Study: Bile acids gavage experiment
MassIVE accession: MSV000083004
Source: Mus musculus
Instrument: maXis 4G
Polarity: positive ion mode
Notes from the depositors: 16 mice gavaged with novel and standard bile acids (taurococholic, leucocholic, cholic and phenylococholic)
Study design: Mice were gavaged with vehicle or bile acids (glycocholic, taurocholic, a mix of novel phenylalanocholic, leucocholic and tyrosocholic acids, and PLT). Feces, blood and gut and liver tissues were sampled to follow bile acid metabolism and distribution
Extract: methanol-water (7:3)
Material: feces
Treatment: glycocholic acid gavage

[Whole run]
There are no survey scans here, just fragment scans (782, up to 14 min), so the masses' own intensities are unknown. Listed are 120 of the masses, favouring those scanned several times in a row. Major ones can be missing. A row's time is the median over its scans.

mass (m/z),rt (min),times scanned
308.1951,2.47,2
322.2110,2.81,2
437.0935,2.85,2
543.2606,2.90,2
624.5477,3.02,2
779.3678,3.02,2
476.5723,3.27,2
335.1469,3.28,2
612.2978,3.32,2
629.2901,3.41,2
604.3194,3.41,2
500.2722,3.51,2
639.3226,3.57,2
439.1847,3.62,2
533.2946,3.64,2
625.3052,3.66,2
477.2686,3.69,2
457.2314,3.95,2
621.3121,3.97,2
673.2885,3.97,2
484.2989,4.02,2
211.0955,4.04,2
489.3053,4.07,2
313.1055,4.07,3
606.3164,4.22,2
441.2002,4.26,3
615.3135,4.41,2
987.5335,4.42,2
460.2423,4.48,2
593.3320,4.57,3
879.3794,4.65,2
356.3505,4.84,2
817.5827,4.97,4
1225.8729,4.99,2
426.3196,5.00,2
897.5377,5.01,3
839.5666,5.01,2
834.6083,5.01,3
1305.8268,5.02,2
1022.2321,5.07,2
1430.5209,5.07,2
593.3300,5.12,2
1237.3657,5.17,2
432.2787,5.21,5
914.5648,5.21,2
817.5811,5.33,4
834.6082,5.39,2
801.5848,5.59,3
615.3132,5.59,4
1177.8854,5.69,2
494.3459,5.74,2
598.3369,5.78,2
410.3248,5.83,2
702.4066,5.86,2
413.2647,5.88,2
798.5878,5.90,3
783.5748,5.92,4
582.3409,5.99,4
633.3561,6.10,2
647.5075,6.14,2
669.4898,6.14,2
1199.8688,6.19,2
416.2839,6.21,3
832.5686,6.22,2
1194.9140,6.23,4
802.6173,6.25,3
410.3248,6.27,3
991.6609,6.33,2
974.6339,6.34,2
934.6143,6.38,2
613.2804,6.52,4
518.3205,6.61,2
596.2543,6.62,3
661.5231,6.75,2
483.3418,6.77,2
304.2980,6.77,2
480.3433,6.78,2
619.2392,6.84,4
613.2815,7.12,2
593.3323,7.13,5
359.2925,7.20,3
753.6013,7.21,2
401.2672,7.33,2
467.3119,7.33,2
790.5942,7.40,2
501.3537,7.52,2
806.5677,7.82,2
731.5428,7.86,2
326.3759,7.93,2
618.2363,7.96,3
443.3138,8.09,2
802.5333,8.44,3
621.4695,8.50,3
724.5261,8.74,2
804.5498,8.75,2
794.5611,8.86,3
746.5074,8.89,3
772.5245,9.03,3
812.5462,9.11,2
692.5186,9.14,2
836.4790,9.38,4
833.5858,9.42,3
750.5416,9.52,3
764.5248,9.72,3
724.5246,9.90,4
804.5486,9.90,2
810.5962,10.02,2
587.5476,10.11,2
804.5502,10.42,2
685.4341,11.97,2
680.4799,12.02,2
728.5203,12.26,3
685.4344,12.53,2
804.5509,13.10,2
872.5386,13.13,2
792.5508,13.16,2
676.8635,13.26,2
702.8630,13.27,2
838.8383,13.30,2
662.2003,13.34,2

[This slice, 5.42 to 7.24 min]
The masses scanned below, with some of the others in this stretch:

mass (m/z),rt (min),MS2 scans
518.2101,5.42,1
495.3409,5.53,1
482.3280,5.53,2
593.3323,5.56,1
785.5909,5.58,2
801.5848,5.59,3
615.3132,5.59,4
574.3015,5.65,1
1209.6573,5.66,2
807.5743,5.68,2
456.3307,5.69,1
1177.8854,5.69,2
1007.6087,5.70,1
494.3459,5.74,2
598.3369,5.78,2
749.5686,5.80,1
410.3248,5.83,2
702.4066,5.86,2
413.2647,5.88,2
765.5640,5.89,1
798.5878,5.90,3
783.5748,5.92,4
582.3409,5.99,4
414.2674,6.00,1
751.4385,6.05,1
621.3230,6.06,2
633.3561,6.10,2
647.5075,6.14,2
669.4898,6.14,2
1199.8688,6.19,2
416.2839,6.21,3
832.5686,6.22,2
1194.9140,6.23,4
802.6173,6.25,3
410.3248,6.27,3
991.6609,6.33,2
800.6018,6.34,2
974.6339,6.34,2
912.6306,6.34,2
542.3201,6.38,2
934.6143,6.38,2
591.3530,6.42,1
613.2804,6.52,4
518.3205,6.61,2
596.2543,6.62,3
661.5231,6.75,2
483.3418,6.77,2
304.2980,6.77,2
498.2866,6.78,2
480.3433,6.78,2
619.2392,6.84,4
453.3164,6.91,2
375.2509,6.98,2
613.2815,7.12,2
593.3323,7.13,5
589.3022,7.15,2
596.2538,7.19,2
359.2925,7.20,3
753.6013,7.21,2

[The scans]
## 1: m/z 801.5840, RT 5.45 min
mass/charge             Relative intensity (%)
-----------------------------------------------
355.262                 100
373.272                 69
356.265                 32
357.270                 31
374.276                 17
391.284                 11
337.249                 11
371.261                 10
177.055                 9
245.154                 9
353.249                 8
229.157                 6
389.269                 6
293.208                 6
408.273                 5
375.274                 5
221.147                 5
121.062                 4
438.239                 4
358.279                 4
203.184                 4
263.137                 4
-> Tentative composition C48H81O9+. This scan alone may not settle the call.
Peak formulas, by exact mass: 177.055 C10H9O3+; 245.154 C16H21O2+; 353.249 C24H33O2+; 355.262 C24H35O2+; 371.261 C24H35O3+; 373.272 C24H37O3+; 389.269 C24H37O4+; 391.284 C24H39O4+
Ranked candidates for C48H80O9 [M+H]+: CC(CCC(=O)O)C1CCC(C)C2C(O)CC3CC(OC(=O)CCC(C)C4CCC5C6C(O)CC7CC(O)CCC7(C)C6CC(O)C45C)CCC3(C)C2CC(O)C1 (0.11); not listed (0.89)

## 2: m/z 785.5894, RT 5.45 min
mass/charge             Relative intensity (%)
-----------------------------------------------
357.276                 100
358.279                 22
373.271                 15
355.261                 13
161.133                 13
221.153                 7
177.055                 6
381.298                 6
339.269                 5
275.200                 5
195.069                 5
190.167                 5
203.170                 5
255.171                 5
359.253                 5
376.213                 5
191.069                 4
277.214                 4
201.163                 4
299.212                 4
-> The ion is C48H81O8+. This scan alone may not settle the call.

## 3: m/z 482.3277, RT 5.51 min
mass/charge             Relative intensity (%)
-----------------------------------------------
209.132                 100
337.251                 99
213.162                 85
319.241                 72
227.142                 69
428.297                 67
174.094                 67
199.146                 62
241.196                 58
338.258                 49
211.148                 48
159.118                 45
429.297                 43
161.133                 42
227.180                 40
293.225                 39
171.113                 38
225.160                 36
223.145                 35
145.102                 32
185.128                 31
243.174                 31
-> Tentatively CSCCNC(=O)CCC(C)C1CCC2C3C(O)CC4CC(O)CCC4(C)C3CC(O)C12C (C27H47NO4S, [M+H]+). Class: Steroids and steroid derivatives.
Peak formulas, by exact mass: 145.102 C11H13+; 159.118 C12H15+; 161.133 C12H17+; 174.094 C8H16NOS+; 209.132 C16H17+; 211.148 C16H19+; 227.180 C17H23+; 241.196 C18H25+; 243.174 C17H23O+; 319.241 C24H31+; 337.251 C24H33O+; 428.297 C27H42NOS+ loss of 3 H2O
Ranked candidates for C27H47NO4S [M+H]+: CSCCNC(=O)CCC(C)C1CCC2C3C(O)CC4CC(O)CCC4(C)C3CC(O)C12C (0.50); CSCCNC(=O)CCC(C)C1CCC2C3C(O)C(O)C4CC(O)CCC4(C)C3CCC12C (0.09); not listed (0.41)

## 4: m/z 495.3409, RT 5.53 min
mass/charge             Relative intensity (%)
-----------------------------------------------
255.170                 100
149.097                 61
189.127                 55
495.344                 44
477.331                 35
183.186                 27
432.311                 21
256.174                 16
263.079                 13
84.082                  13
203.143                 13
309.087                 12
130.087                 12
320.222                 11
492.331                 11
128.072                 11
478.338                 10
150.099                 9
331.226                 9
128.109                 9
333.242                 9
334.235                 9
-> Tentative composition C27H47N2O6+.
Peak formulas, by exact mass: 84.082 C5H10N+; 128.072 C6H10NO2+; 130.087 C6H12NO2+; 149.097 C10H13O+; 183.186 C11H23N2+; 189.127 C13H17O+; 203.143 C14H19O+; 255.170 C13H23N2O3+; 263.079 C13H13NO5+•; 320.222 C19H30NO3+ loss of C8H17NO3; 331.226 C21H31O3+ loss of C6H16N2O3; 432.311 C26H42NO4+ loss of CH5NO2; 477.331 C27H45N2O5+ loss of H2O; 478.338 C27H46N2O5+•

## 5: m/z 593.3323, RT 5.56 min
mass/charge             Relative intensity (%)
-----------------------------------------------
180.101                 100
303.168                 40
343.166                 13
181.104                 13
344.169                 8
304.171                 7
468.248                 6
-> Tentatively Urobilinogen, CCC1=C(C)C(Cc2[nH]c(Cc3[nH]c(CC4NC(=O)C(C)=C4CC)c(C)c3CCC(=O)O)c(CCC(=O)O)c2C)NC1=O (C33H44N4O6, [M+H]+). Class: Tetrapyrroles and derivatives.
Peak formulas, by exact mass: 180.101 C10H14NO2+; 343.166 C19H23N2O4+; 468.248 C26H34N3O5+ loss of C7H11NO
Ranked candidates for C33H44N4O6 [M+H]+: Urobilinogen, CCC1=C(C)C(Cc2[nH]c(Cc3[nH]c(CC4NC(=O)C(C)=C4CC)c(C)c3CCC(=O)O)c(CCC(=O)O)c2C)NC1=O (0.65); CCC1=C(C)C(Cc2[nH]c(Cc3[nH]c(CC4NC(=O)C(CC)=C4C)c(C)c3CCC(=O)O)c(CCC(=O)O)c2C)NC1=O (0.06); not listed (0.29)

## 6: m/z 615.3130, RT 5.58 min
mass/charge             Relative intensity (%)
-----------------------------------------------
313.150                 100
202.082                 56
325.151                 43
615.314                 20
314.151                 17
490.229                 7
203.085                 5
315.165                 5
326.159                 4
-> Elutes with scan 5, and the two masses fit one molecule, C33H44N4O6, as [M+H]+ there and [M+Na]+ here. Likely Urobilinogen, CCC1=C(C)C(Cc2[nH]c(Cc3[nH]c(CC4NC(=O)C(C)=C4CC)c(C)c3CCC(=O)O)c(CCC(=O)O)c2C)NC1=O (C33H44N4O6, [M+Na]+). Class: Tetrapyrroles and derivatives.
Peak formulas, by exact mass: 490.229 C26H33N3NaO5+ loss of C7H11NO; 615.314 precursor
Ranked candidates for C33H44N4O6 [M+Na]+: Urobilinogen, CCC1=C(C)C(Cc2[nH]c(Cc3[nH]c(CC4NC(=O)C(C)=C4CC)c(C)c3CCC(=O)O)c(CCC(=O)O)c2C)NC1=O (0.72); CCC1=C(C)C(Cc2[nH]c(Cc3[nH]c(CC4NC(=O)C(CC)=C4C)c(C)c3CCC(=O)O)c(CCC(=O)O)c2C)NC1=O (0.08); not listed (0.20)

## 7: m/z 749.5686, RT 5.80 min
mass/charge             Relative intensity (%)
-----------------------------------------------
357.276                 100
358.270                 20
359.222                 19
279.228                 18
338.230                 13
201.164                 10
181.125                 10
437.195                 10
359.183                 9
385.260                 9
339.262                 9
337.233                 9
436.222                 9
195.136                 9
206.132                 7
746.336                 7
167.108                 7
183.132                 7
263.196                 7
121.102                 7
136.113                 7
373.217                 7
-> Tentative composition C48H77O6+.

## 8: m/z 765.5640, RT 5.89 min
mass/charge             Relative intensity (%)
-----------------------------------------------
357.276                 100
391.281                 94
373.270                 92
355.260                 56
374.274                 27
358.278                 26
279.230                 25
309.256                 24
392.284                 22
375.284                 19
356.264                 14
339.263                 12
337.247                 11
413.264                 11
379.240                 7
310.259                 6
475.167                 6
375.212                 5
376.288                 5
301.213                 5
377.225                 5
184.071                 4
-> Tentative composition C48H77O7+. This spectrum alone may not be enough to confirm it.

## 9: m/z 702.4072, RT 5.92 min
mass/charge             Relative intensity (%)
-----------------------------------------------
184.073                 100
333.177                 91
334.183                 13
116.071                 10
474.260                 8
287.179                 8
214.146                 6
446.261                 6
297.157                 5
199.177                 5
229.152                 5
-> Level 4: C39H61NO8P+.
Peak formulas, by exact mass: 116.071 C5H10NO2+; 184.073 C5H15NO4P+; 474.260 C23H41NO7P+

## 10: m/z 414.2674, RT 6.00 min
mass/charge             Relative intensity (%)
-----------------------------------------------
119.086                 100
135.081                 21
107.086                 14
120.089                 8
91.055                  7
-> By mass alone: 135.081 C9H11O+, 119.086 C9H11+, 107.086 C8H11+, 91.055 C7H7+.

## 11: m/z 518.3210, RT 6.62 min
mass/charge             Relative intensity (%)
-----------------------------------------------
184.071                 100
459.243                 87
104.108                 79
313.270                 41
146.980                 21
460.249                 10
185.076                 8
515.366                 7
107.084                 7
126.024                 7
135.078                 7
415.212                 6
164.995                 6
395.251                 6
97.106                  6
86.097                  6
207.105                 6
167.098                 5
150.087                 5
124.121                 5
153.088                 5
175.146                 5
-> The ion is C24H50NNaO7P+. Class: Glycerophospholipids.
Peak formulas, by exact mass: 86.097 C5H12N+; 104.108 C5H14NO+; 135.078 C7H12NaO+; 153.088 C7H14NaO2+

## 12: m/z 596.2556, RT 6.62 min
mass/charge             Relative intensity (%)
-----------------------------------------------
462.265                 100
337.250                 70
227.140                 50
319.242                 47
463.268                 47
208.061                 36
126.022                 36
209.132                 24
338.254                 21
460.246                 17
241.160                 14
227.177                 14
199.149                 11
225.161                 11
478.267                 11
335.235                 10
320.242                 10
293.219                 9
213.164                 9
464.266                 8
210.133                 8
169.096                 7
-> Tentatively 3-Sulfocholyltaurine, CC(CCC(=O)NCCS(=O)(=O)O)C1CCC2C3C(O)CC4CC(OS(=O)(=O)O)CCC4(C)C3CC(O)C12C or a related isomer (C26H45NO10S2, [M+H]+). Class: Steroids and steroid derivatives.
Peak formulas, by exact mass: 126.022 C2H8NO3S+; 199.149 C15H19+; 208.061 C10H10NO4+; 209.132 C16H17+; 213.164 C16H21+; 241.160 C17H21O+; 319.242 C24H31+; 460.246 C23H40O7S+•
Ranked candidates for C26H45NO10S2 [M+H]+: 3-Sulfocholyltaurine, CC(CCC(=O)NCCS(=O)(=O)O)C1CCC2C3C(O)CC4CC(OS(=O)(=O)O)CCC4(C)C3CC(O)C12C (0.40); CC(CCC(=O)NCCS(=O)(=O)O)C1CCC2C3C(OS(=O)(=O)O)CC4CC(O)CCC4(C)C3CC(O)C12C (0.13); CC(CCC(=O)NCCS(=O)(=O)O)C1CCC2C3C(OS(=O)(=O)O)C(O)C4CC(O)CCC4(C)C3CCC12C (0.06); not listed (0.41)

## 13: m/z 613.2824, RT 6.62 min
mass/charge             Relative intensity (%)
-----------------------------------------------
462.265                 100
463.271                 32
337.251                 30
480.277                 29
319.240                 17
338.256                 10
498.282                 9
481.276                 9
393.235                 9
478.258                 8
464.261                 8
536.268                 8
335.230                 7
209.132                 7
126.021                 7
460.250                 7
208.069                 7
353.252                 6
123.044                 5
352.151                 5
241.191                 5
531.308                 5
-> Tentatively 3-Sulfocholyltaurine, CC(CCC(=O)NCCS(=O)(=O)O)C1CCC2C3C(O)CC4CC(OS(=O)(=O)O)CCC4(C)C3CC(O)C12C or a related isomer (C26H45NO10S2, [M+NH4]+). Class: Steroids and steroid derivatives.
Peak formulas, by exact mass: 123.044 C7H7O2+; 241.191 C13H25N2O2+; 463.271 C23H43O7S+ loss of C3H6N2O3S
Ranked candidates for C26H45NO10S2 [M+NH4]+: 3-Sulfocholyltaurine, CC(CCC(=O)NCCS(=O)(=O)O)C1CCC2C3C(O)CC4CC(OS(=O)(=O)O)CCC4(C)C3CC(O)C12C (0.16); CC(CCC(=O)NCCS(=O)(=O)O)C1CCC2C3C(OS(=O)(=O)O)CC4CC(O)CCC4(C)C3CC(O)C12C (0.14); CC(CCC(=O)NCCS(=O)(=O)O)C1CCC2C3C(O)CC4CC(O)CCC4(C)C3CC(OS(=O)(=O)O)C12C (in silico) (0.03); not listed (0.67)

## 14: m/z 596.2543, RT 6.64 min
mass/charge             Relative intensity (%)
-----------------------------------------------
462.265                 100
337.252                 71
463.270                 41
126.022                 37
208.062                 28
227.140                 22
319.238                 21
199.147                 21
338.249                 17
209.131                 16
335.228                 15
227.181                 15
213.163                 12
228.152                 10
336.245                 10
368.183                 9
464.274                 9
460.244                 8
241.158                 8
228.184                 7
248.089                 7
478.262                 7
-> Tentatively 3-Sulfocholyltaurine, CC(CCC(=O)NCCS(=O)(=O)O)C1CCC2C3C(O)CC4CC(OS(=O)(=O)O)CCC4(C)C3CC(O)C12C or a related isomer (C26H45NO10S2, [M+H]+). Class: Steroids and steroid derivatives.
Peak formulas, by exact mass: 126.022 C2H8NO3S+; 199.147 C15H19+; 208.062 C10H10NO4+; 213.163 C16H21+; 228.152 C16H20O+•; 241.158 C17H21O+; 337.252 C24H33O+; 460.244 C19H42NO7S2+ loss of C7H4O3; 478.262 C22H40NO10+ loss of C4H6S2
Ranked candidates for C26H45NO10S2 [M+H]+: 3-Sulfocholyltaurine, CC(CCC(=O)NCCS(=O)(=O)O)C1CCC2C3C(O)CC4CC(OS(=O)(=O)O)CCC4(C)C3CC(O)C12C (0.40); CC(CCC(=O)NCCS(=O)(=O)O)C1CCC2C3C(OS(=O)(=O)O)CC4CC(O)CCC4(C)C3CC(O)C12C (0.13); CC(CCC(=O)NCCS(=O)(=O)O)C1CCC2C3C(OS(=O)(=O)O)C(O)C4CC(O)CCC4(C)C3CCC12C (0.06); not listed (0.41)

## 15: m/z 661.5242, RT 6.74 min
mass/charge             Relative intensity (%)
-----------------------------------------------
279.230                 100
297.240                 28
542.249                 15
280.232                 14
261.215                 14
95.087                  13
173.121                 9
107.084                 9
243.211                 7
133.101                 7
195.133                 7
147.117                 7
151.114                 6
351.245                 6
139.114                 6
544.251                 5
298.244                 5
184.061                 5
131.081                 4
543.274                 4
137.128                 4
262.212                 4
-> By mass alone: 147.117 C11H15+, 133.101 C10H13+.

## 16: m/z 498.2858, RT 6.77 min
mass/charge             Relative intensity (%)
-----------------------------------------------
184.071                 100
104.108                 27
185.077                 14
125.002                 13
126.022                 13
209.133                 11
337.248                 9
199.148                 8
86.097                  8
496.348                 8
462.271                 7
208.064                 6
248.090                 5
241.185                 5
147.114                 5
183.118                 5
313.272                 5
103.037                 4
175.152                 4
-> By mass alone: 104.108 C5H14NO+, 86.097 C5H12N+.

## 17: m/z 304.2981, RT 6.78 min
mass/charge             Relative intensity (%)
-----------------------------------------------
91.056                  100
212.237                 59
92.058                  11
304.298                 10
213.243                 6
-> Benzododecinium, CCCCCCCCCCCC[N+](C)(C)Cc1ccccc1 or a close isomer (C21H38N, [M]+). Class: Benzene and substituted derivatives.
Peak formulas, by exact mass: 91.056 C7H7+; 212.237 C14H30N+ loss of C7H8; 304.298 precursor

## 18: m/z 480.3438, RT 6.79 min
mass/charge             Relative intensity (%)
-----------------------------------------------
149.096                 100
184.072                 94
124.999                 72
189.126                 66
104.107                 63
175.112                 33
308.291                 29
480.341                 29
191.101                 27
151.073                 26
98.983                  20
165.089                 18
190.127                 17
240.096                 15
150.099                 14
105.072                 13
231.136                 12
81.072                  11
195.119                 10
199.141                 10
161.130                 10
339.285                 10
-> Tentative composition C24H51NO6P+.

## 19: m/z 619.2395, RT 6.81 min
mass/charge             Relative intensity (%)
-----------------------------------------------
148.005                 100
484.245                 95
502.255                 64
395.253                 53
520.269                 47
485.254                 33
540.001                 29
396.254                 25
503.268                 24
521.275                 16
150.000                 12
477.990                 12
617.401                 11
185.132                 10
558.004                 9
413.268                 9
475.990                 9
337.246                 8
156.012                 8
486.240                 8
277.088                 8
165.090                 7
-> Formula candidates: C28H45O11P2+ 0.15.

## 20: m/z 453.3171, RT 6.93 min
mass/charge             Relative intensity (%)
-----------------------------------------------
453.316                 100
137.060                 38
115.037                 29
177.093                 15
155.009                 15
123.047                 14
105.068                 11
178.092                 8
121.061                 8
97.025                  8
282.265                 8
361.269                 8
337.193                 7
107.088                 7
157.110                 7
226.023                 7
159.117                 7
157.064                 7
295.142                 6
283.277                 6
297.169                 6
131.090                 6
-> Tentative composition C24H46NaO6+. This scan alone may not settle the call.

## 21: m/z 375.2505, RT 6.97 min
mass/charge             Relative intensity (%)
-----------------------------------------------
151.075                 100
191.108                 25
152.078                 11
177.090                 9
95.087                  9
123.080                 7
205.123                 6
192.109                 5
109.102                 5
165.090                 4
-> Tentatively CC(=CCCC1(C)CCc2cc(O)c(C)c(C)c2O1)CCCC(C)C(=O)O (C23H34O4, [M+H]+).
Peak formulas, by exact mass: 95.087 C7H11+; 109.102 C8H13+; 123.080 C8H11O+; 151.075 C9H11O2+; 191.108 C12H15O2+ loss of C11H20O2; 205.123 C13H17O2+ loss of C10H18O2
Ranked candidates for C23H34O4 [M+H]+: CC(=CCCC1(C)CCc2cc(O)c(C)c(C)c2O1)CCCC(C)C(=O)O (0.58); not listed (0.42)

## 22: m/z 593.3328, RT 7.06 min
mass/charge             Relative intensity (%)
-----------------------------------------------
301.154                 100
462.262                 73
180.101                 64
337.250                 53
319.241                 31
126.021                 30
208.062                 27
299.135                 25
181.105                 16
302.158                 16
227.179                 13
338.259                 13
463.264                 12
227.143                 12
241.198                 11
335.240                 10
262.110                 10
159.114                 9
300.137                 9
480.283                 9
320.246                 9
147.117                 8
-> Tentative composition C33H45N4O6+. Class: Tetrapyrroles and derivatives. This scan alone may not settle the call.
Peak formulas, by exact mass: 147.117 C11H15+; 159.114 C7H15N2O2+; 180.101 C10H14NO2+; 208.062 C10H10NO4+; 227.143 C16H19O+; 227.179 C17H23+; 299.135 C12H19N4O5+; 301.154 C17H21N2O3+; 319.241 C24H31+; 335.240 C24H31O+; 337.250 C19H33N2O3+; 338.259 C22H32N3+; 480.283 C28H38N3O4+ loss of C5H7NO2
Ranked candidates for C33H44N4O6 [M+H]+: Urobilinogen, CCC1=C(C)C(Cc2[nH]c(Cc3[nH]c(CC4NC(=O)C(C)=C4CC)c(C)c3CCC(=O)O)c(CCC(=O)O)c2C)NC1=O (0.09); CCC1=C(C)C(Cc2[nH]c(Cc3[nH]c(C=C4NC(=O)C(C)C4CC)c(C)c3CCC(O)O)c(CCC(=O)O)c2C)=NC1=O (0.03); C=CC1=C(C)C(Cc2[nH]c(Cc3[nH]c(C=C4NC(=O)C(C)C4CC)c(C)c3CCC(O)O)c(CCC(=O)O)c2C)NC1=O (0.03); CCC1=C(C)C(Cc2[nH]c(Cc3[nH]c(C=C4NC(O)C(C)C4CC)c(C)c3CCC(=O)O)c(CCC(=O)O)c2C)=NC1=O (0.03); C=CC1=C(C)C(Cc2[nH]c(Cc3[nH]c(CC4NC(=O)C(C)C4CC)c(C)c3CCC(=O)O)c(CCC(=O)O)c2C)NC1=O (0.03); not listed (0.79)

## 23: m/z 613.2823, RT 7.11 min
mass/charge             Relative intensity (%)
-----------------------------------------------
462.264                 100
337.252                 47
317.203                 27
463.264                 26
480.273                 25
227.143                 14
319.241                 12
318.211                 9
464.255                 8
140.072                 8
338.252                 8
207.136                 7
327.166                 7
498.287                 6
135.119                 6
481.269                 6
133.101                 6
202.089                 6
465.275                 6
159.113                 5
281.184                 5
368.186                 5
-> Tentatively 3-Sulfocholyltaurine, CC(CCC(=O)NCCS(=O)(=O)O)C1CCC2C3C(O)CC4CC(OS(=O)(=O)O)CCC4(C)C3CC(O)C12C or a related isomer (C26H45NO10S2, [M+NH4]+). Class: Steroids and steroid derivatives. This scan alone may not settle the call.
Peak formulas, by exact mass: 133.101 C10H13+; 140.072 C7H10NO2+; 159.113 C7H15N2O2+; 202.089 C9H16NO2S+; 227.143 C16H19O+; 318.211 C16H32NO3S+; 481.269 C23H45O6S2+ loss of C3H4N2O4
Ranked candidates for C26H45NO10S2 [M+NH4]+: 3-Sulfocholyltaurine, CC(CCC(=O)NCCS(=O)(=O)O)C1CCC2C3C(O)CC4CC(OS(=O)(=O)O)CCC4(C)C3CC(O)C12C (0.22); CC(CCC(=O)NCCS(=O)(=O)O)C1CCC2C3C(OS(=O)(=O)O)CC4CC(O)CCC4(C)C3CC(O)C12C (0.11); not listed (0.67)

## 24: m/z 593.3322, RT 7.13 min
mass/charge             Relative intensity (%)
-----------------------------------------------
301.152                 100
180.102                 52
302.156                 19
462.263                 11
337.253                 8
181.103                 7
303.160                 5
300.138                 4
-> C33H45N4O6+; most likely C33H44N4O6 as [M+H]+. No structure assigned. Class: Tetrapyrroles and derivatives.
Peak formulas, by exact mass: 180.102 C10H14NO2+; 300.138 C21H18NO+; 301.152 C12H21N4O5+; 337.253 C24H33O+
Ranked candidates for C33H44N4O6 [M+H]+: Urobilinogen, CCC1=C(C)C(Cc2[nH]c(Cc3[nH]c(CC4NC(=O)C(C)=C4CC)c(C)c3CCC(=O)O)c(CCC(=O)O)c2C)NC1=O (0.45); not listed (0.55)

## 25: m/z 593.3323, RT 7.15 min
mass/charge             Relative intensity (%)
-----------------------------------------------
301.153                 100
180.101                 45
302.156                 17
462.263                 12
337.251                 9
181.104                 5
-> C33H45N4O6+; most likely C33H44N4O6 as [M+H]+. No structure assigned. Class: Tetrapyrroles and derivatives.
Ranked candidates for C33H44N4O6 [M+H]+: Urobilinogen, CCC1=C(C)C(Cc2[nH]c(Cc3[nH]c(CC4NC(=O)C(C)=C4CC)c(C)c3CCC(=O)O)c(CCC(=O)O)c2C)NC1=O (0.45); not listed (0.55)

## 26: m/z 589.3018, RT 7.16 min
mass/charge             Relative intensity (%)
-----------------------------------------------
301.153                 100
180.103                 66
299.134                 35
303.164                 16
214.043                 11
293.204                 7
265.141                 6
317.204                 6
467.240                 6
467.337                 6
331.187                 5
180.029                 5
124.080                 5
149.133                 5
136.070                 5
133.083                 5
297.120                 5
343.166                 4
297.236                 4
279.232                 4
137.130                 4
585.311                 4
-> C33H41N4O6+; most likely C33H40N4O6 as [M+H]+. No structure assigned. Class: Tetrapyrroles and derivatives.
Peak formulas, by exact mass: 149.133 C11H17+; 180.029 C8H6NO4+; 180.103 C10H14NO2+; 265.141 C10H21N2O6+; 279.232 C18H31O2+; 297.120 C12H17N4O5+; 299.134 C12H19N4O5+; 303.164 C21H21NO+•; 317.204 C22H25N2+; 331.187 C15H27N2O6+; 343.166 C19H23N2O4+

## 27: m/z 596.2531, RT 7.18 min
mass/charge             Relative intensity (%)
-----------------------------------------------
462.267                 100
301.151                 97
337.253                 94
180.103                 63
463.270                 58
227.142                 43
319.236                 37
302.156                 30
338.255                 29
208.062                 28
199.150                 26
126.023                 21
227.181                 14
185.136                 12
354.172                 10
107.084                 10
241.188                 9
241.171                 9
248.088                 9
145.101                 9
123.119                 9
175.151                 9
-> Elutes with scan 23, and together they fit one molecule, C26H45NO10S2, as [M+NH4]+ there and [M+H]+ here. Tentatively 3-Sulfocholyltaurine, CC(CCC(=O)NCCS(=O)(=O)O)C1CCC2C3C(O)CC4CC(OS(=O)(=O)O)CCC4(C)C3CC(O)C12C or a related isomer (C26H45NO10S2, [M+H]+). Class: Steroids and steroid derivatives.
Peak formulas, by exact mass: 126.023 C2H8NO3S+; 145.101 C11H13+; 175.151 C10H23S+; 180.103 C10H14NO2+; 185.136 C11H21S+; 199.150 C15H19+; 227.142 C16H19O+; 227.181 C17H23+; 301.151 C11H25O9+; 337.253 C24H33O+; 462.267 C22H40NO9+ loss of C4H6OS2; 463.270 C23H43O7S+ loss of C3H3NO3S
Ranked candidates for C26H45NO10S2 [M+H]+: 3-Sulfocholyltaurine, CC(CCC(=O)NCCS(=O)(=O)O)C1CCC2C3C(O)CC4CC(OS(=O)(=O)O)CCC4(C)C3CC(O)C12C (0.36); CC(CCC(=O)NCCS(=O)(=O)O)C1CCC2C3C(OS(=O)(=O)O)CC4CC(O)CCC4(C)C3CC(O)C12C (0.09); not listed (0.55)

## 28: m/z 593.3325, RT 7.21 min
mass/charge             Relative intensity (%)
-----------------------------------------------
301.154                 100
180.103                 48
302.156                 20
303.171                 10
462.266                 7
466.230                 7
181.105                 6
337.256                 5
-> C33H45N4O6+; most likely C33H44N4O6 as [M+H]+. No structure assigned. Class: Tetrapyrroles and derivatives.
Peak formulas, by exact mass: 180.103 C10H14NO2+; 301.154 C17H21N2O3+; 303.171 C17H23N2O3+; 462.266 C29H36NO4+ loss of C4H9N3O2
Ranked candidates for C33H44N4O6 [M+H]+: Urobilinogen, CCC1=C(C)C(Cc2[nH]c(Cc3[nH]c(CC4NC(=O)C(C)=C4CC)c(C)c3CCC(=O)O)c(CCC(=O)O)c2C)NC1=O (0.45); not listed (0.55)

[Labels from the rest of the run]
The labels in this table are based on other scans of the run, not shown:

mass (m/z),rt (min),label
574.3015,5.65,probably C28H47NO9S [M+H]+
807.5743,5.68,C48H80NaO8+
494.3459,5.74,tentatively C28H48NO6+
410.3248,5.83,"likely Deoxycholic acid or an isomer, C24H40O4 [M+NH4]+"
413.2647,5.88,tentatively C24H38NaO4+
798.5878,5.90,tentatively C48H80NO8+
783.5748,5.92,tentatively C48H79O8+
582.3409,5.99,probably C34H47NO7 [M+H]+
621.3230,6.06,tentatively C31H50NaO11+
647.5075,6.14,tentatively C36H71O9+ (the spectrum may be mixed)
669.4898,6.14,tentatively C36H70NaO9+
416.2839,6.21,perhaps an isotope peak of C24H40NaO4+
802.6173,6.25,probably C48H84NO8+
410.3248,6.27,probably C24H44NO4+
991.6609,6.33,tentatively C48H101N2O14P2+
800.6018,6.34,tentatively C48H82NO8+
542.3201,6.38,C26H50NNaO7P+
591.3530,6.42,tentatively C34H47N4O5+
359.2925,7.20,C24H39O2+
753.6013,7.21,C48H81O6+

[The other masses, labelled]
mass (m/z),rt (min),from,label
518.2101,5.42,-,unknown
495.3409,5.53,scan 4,tentatively C27H47N2O6+
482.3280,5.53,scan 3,"tentatively CSCCNC(=O)CCC(C)C1CCC2C3C(O)CC4CC(O)CCC4(C)C3CC(O)C12C, C27H47NO4S [M+H]+"
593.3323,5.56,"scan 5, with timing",probably [M+H]+ of the molecule that gives 615.3132 (likely Urobilinogen)
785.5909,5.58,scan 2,probably C48H81O8+
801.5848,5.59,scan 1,tentatively C48H81O9+
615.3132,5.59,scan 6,"likely Urobilinogen, C33H44N4O6 [M+Na]+"
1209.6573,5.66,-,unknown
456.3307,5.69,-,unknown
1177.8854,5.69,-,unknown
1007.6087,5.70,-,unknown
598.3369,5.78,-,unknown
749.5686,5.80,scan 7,tentatively C48H77O6+
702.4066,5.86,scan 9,C39H61NO8P+
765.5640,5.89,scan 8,tentatively C48H77O7+
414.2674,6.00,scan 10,unknown
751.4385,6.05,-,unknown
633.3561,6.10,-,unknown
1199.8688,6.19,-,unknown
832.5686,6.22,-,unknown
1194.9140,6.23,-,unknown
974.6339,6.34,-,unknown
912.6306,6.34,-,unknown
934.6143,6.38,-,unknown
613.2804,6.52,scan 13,"tentatively 3-Sulfocholyltaurine or an isomer, C26H45NO10S2 [M+NH4]+"
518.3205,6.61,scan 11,C24H50NNaO7P+
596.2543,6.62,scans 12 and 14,"tentatively 3-Sulfocholyltaurine or an isomer, C26H45NO10S2 [M+H]+"
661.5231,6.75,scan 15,unknown
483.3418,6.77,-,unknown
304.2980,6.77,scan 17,"Benzododecinium or an isomer, C21H38N [M]+, usually a lab contaminant"
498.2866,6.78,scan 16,unknown
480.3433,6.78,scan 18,tentatively C24H51NO6P+
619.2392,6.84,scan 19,unknown
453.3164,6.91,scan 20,tentatively C24H46NaO6+
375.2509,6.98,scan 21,"tentatively CC(=CCCC1(C)CCc2cc(O)c(C)c(C)c2O1)CCCC(C)C(=O)O, C23H34O4 [M+H]+"
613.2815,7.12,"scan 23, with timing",probably [M+NH4]+ of the molecule that gives 596.2538 (tentatively 3-Sulfocholyltaurine or an isomer)
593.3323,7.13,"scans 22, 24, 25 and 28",probably C33H44N4O6 [M+H]+
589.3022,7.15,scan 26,probably C33H40N4O6 [M+H]+
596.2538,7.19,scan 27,"tentatively 3-Sulfocholyltaurine or an isomer, C26H45NO10S2 [M+H]+"

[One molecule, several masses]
- At 5.59 min, 2 masses probably come from one molecule, likely Urobilinogen (C33H44N4O6): 615.3132 [M+Na]+ and 593.3323 [M+H]+.
- At 7.19 min, 2 masses probably come from one molecule, tentatively 3-Sulfocholyltaurine or an isomer (C26H45NO10S2): 596.2538 [M+H]+ and 613.2815 [M+NH4]+.